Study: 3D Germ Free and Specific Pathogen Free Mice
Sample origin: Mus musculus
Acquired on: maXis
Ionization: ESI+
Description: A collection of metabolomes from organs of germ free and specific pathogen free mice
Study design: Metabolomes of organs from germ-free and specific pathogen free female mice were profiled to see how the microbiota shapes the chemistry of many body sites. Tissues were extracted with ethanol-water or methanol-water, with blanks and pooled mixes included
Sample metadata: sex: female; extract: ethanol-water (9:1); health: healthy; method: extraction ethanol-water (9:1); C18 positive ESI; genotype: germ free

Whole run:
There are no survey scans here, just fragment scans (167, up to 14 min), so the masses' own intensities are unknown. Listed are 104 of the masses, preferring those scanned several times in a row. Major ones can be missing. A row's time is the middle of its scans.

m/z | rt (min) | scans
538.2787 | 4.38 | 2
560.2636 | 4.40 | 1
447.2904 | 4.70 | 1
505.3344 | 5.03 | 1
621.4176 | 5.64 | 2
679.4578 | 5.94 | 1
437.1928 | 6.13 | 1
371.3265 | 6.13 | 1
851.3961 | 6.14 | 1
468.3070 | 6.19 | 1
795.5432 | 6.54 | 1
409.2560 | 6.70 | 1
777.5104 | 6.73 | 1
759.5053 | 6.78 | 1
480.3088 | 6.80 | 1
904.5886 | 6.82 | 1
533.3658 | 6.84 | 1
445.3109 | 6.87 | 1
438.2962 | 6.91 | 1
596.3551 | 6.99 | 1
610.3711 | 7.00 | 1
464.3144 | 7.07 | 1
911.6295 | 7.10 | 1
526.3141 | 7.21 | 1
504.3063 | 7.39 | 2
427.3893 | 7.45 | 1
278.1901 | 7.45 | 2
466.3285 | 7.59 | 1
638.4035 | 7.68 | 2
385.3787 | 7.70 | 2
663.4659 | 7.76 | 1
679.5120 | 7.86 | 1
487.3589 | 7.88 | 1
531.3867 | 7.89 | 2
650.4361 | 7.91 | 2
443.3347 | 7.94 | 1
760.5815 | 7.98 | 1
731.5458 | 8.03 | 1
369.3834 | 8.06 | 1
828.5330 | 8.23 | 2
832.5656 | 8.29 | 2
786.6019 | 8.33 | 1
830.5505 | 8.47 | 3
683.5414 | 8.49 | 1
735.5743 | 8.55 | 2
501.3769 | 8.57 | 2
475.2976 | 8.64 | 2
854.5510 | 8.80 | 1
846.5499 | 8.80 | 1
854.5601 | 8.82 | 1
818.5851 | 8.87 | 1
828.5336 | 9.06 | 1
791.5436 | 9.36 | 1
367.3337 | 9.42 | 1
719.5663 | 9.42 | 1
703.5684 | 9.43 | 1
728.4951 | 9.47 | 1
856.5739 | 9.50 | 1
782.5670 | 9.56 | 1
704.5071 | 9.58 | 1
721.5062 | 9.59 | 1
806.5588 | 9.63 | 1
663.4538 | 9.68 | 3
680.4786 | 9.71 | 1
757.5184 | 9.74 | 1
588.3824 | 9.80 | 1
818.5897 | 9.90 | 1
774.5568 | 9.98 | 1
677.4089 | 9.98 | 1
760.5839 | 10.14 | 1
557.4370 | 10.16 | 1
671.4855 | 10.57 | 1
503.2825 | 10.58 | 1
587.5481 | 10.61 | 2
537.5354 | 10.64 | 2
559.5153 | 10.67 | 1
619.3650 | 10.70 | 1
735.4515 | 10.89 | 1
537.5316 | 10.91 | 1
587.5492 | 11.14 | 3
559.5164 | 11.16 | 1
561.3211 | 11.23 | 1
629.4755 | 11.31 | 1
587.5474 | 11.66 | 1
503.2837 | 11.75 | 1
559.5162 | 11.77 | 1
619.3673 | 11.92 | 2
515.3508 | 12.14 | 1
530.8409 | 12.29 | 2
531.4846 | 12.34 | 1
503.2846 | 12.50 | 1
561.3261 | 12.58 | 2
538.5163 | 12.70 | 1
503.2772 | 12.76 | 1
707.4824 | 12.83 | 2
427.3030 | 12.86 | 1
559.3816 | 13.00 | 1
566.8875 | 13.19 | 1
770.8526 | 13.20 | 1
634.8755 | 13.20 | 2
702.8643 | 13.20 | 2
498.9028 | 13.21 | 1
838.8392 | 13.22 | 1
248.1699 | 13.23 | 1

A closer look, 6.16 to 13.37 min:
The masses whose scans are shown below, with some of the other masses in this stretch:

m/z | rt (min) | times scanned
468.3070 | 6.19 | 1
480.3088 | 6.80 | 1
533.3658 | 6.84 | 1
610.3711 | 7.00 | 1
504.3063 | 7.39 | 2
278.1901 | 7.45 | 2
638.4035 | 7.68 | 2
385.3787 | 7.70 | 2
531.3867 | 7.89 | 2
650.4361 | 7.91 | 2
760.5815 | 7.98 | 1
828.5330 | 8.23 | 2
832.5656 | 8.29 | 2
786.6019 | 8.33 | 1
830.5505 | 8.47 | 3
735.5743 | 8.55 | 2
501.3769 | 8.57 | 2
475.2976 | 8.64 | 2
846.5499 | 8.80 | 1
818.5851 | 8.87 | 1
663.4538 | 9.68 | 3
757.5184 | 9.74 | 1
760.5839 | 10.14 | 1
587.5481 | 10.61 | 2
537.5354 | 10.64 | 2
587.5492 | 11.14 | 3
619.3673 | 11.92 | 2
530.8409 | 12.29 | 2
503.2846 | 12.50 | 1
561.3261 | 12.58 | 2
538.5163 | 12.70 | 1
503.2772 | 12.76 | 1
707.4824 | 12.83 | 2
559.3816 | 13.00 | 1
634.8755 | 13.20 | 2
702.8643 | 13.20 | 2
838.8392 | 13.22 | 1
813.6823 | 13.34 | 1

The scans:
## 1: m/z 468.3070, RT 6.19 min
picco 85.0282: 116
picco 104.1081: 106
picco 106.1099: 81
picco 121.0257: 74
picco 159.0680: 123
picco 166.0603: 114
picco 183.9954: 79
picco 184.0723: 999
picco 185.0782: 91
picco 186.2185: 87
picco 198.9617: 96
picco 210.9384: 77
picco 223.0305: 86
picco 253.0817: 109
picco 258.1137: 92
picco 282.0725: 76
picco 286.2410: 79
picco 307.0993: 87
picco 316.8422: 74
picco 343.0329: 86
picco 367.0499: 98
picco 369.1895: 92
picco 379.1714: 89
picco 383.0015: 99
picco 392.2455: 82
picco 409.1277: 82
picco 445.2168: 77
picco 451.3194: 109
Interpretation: LPC 14:0, C22H46NO7P, [M+H]+; lysophosphatidylcholine by its class-specific fragments. Branching and the place of the chain on the backbone are not determined.
Assigned peaks:
85.0282 = C4H5O2+
159.0680 = C10H9NO+•
184.0723 = C5H15NO4P+

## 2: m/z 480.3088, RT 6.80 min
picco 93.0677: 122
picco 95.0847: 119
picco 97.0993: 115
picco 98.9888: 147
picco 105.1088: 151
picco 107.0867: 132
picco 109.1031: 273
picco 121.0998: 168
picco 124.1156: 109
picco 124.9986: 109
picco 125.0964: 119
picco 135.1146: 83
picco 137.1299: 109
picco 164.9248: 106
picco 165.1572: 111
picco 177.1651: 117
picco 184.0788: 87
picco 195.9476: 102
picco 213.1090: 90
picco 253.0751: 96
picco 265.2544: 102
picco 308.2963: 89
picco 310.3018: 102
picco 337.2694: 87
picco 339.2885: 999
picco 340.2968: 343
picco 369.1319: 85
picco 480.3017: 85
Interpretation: Composition C23H47NO7P+; not identified further. Likely class: Glycerophospholipids.
Assigned peaks:
95.0847 = C7H11+
125.0964 = C8H13O+
308.2963 = C20H38NO+
339.2885 = C21H39O3+

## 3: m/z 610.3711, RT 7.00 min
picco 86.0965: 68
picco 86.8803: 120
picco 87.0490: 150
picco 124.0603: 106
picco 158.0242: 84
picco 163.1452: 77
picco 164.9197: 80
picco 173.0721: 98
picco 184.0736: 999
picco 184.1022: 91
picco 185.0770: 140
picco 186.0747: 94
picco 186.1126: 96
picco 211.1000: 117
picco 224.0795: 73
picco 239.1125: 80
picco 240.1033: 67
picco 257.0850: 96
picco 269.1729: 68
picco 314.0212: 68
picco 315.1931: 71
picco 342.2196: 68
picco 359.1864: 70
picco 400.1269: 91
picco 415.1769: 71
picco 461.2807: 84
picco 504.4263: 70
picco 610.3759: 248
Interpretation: Composition C29H57NO10P+; not identified further. Likely class: Glycerophospholipids.
Assigned peaks:
86.0965 = C5H12N+
124.0603 = C3H10NO4+
184.0736 = C5H15NO4P+
186.1126 = C9H16NO3+
211.1000 = C14H13NO+•
239.1125 = C9H19O7+
240.1033 = C15H14NO2+
315.1931 = C13H32O6P+
342.2196 = C18H33NO3P+
461.2807 = C27H42O4P+
610.3759 = precursor

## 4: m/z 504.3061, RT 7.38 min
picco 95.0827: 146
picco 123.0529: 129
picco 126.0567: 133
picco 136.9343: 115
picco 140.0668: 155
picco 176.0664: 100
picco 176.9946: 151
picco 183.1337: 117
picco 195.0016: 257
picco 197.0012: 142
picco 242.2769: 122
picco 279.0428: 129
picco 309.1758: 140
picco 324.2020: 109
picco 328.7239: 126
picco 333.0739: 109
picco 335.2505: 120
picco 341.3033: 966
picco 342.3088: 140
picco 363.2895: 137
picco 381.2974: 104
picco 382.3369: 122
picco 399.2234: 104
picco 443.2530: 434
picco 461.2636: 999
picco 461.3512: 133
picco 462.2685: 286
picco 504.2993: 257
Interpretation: Composition C23H48NNaO7P+; not identified further. Likely class: Glycerophospholipids.
Assigned peaks:
341.3033 = C21H41O3+
381.2974 = C21H42NaO4+
443.2530 = C21H41NaO6P+ (C2H7NO lost)
461.2636 = C21H43NaO7P+ (C2H5N lost)

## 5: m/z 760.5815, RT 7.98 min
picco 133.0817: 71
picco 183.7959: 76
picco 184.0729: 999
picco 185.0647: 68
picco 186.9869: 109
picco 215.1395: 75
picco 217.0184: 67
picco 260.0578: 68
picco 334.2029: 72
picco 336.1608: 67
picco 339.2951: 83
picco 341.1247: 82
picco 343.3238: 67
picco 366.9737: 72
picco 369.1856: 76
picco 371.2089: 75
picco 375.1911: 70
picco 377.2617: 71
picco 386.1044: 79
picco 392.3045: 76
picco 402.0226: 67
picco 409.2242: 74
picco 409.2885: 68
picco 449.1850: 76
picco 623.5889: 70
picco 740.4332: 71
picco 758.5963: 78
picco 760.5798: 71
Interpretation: PC 34:1, C42H82NO8P, [M+H]+; phosphatidylcholine by its class-specific fragments. Only the total of carbons and double bonds is known.
Assigned peaks:
184.0729 = C5H15NO4P+
334.2029 = C19H28NO4+
375.1911 = C18H32O6P+
760.5798 = precursor

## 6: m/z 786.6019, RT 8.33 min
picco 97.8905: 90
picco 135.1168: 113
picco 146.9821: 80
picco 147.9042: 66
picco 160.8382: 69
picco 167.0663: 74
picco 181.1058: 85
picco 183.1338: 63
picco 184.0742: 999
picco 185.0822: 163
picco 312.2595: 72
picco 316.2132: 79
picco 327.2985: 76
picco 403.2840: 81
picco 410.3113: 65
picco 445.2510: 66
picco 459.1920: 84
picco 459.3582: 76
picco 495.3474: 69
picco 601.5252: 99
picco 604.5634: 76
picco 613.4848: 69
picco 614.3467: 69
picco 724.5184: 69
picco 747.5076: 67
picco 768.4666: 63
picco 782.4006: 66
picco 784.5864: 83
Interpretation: Composition C44H85NO8P+; not identified further. Likely class: Glycerophospholipids.
Assigned peaks:
135.1168 = C10H15+
184.0742 = C5H15NO4P+
316.2132 = C16H30NO5+
403.2840 = C25H39O4+
459.3582 = C26H52O4P+
604.5634 = C39H74NO3+

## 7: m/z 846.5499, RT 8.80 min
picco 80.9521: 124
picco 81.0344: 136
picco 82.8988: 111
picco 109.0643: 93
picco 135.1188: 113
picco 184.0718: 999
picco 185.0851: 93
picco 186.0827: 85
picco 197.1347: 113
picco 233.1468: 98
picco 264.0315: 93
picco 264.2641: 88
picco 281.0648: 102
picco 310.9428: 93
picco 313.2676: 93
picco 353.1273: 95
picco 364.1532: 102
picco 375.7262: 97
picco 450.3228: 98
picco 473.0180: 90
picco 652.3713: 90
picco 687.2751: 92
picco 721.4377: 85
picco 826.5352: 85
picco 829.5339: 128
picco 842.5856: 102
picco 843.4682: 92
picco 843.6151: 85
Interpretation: Best ion formula, uncertain: C44H81NO12P+.

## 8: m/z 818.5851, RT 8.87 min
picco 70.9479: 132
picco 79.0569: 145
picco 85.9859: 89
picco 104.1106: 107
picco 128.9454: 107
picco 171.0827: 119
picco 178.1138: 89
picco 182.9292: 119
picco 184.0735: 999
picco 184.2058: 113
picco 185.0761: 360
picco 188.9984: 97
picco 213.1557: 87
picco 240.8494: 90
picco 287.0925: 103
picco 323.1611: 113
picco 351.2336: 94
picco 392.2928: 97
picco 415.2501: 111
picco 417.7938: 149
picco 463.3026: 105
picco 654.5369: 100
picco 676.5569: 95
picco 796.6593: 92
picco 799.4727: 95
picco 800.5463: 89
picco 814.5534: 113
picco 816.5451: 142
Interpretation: Composition C44H85NO10P+; not identified further. A better scan would help confirm this.

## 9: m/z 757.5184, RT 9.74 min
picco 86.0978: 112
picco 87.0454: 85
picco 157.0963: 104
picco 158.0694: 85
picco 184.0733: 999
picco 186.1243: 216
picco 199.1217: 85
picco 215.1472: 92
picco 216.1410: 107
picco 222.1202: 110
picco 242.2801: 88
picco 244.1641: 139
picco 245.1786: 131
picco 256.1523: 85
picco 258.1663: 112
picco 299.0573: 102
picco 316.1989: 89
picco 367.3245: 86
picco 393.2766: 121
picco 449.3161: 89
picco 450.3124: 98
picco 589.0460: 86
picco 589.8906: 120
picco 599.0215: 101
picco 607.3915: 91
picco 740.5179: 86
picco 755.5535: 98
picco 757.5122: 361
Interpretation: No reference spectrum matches. No formula scored well.

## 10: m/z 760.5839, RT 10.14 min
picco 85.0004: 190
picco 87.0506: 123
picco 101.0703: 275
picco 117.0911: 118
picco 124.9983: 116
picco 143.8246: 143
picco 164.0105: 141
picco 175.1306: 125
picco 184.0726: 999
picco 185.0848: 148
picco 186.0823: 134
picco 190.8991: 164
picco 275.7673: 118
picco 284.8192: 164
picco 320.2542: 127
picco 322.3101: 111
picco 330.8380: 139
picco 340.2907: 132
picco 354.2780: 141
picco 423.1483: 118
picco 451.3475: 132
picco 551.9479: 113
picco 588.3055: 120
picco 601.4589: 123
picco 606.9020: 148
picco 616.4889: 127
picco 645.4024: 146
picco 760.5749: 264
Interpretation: phosphatidylcholine; PC 34:1; C42H82NO8P; [M+H]+.
Assigned peaks:
117.0911 = C6H13O2+
164.0105 = C4H7NO4P+
184.0726 = C5H15NO4P+
322.3101 = C21H40NO+
601.4589 = C34H66O6P+

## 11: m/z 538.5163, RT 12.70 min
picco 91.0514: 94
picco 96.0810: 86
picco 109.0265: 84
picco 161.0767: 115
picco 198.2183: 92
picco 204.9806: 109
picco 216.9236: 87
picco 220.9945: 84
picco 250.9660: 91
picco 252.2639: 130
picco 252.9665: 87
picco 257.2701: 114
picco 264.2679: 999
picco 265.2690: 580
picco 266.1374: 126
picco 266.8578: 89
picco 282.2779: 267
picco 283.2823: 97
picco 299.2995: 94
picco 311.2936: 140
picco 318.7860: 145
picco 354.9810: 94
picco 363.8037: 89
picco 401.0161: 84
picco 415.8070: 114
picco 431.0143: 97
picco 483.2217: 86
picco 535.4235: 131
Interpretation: [M+H]+ of Cer 18:1;O2/16:0, C34H67NO3 (rule-based lipid annotation). Double-bond positions are not determined.
Assigned peaks:
96.0810 = C6H10N+
264.2679 = C18H34N+
282.2779 = C18H36NO+
311.2936 = C20H39O2+

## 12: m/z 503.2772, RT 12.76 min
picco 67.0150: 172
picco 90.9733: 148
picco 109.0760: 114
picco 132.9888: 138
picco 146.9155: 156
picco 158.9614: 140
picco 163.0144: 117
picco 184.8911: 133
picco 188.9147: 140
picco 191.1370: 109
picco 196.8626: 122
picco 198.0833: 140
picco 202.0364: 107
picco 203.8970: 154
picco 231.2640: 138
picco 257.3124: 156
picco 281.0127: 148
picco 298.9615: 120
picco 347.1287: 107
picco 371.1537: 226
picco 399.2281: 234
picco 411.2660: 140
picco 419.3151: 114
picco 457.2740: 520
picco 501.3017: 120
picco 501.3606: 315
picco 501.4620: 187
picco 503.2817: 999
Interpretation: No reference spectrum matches. No formula scored well. Losses from the precursor: CH2O2 to 457.2740. Small ions: 109.0760 C6H9N2+.

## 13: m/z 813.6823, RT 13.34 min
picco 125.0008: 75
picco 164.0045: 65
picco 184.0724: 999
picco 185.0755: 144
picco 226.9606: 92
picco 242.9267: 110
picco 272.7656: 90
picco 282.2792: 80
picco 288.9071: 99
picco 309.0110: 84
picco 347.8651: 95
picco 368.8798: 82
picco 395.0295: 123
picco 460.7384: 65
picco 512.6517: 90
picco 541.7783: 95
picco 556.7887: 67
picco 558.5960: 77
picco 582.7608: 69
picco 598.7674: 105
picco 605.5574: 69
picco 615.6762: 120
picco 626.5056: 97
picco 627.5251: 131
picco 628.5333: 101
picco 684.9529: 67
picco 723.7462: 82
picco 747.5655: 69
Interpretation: Lipid: SM 42:2;O2 (C47H93N2O6P, [M+H]+). Only the total of carbons and double bonds is known.
Assigned peaks:
125.0008 = C2H6O4P+
184.0724 = C5H15NO4P+
282.2792 = C18H36NO+
558.5960 = C39H76N+
627.5251 = C36H72N2O4P+

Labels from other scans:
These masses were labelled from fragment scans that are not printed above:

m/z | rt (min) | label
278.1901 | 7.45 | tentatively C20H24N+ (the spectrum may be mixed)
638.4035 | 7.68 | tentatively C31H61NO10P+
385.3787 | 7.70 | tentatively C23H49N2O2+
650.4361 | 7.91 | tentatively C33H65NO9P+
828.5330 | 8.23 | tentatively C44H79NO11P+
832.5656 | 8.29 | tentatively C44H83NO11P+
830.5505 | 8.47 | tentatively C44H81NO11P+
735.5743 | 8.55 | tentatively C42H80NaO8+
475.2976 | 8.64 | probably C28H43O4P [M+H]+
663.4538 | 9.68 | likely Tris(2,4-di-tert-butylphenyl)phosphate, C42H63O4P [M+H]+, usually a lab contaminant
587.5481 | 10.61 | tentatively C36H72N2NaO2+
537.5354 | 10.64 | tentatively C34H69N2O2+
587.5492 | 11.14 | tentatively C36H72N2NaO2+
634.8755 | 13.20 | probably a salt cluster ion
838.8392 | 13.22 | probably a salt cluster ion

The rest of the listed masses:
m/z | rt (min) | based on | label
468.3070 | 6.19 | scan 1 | LPC 14:0, C22H46NO7P [M+H]+
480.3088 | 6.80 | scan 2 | C23H47NO7P+
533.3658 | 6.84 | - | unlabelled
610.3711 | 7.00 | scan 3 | C29H57NO10P+
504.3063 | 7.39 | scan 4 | C23H48NNaO7P+
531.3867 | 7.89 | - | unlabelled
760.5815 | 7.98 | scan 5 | PC 34:1, C42H82NO8P [M+H]+
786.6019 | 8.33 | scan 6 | C44H85NO8P+
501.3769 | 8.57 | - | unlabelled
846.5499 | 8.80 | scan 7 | tentatively C44H81NO12P+
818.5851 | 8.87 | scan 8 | probably C44H85NO10P+
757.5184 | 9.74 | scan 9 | unlabelled
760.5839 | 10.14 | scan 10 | PC 34:1, C42H82NO8P [M+H]+
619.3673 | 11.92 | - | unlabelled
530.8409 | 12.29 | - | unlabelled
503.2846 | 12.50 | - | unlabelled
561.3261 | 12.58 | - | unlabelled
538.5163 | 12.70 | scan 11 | Cer 18:1;O2/16:0, C34H67NO3 [M+H]+
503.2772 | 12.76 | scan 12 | unlabelled
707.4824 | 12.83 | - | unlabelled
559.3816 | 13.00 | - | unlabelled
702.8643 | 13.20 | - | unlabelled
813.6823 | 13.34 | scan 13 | SM 42:2;O2, C47H93N2O6P [M+H]+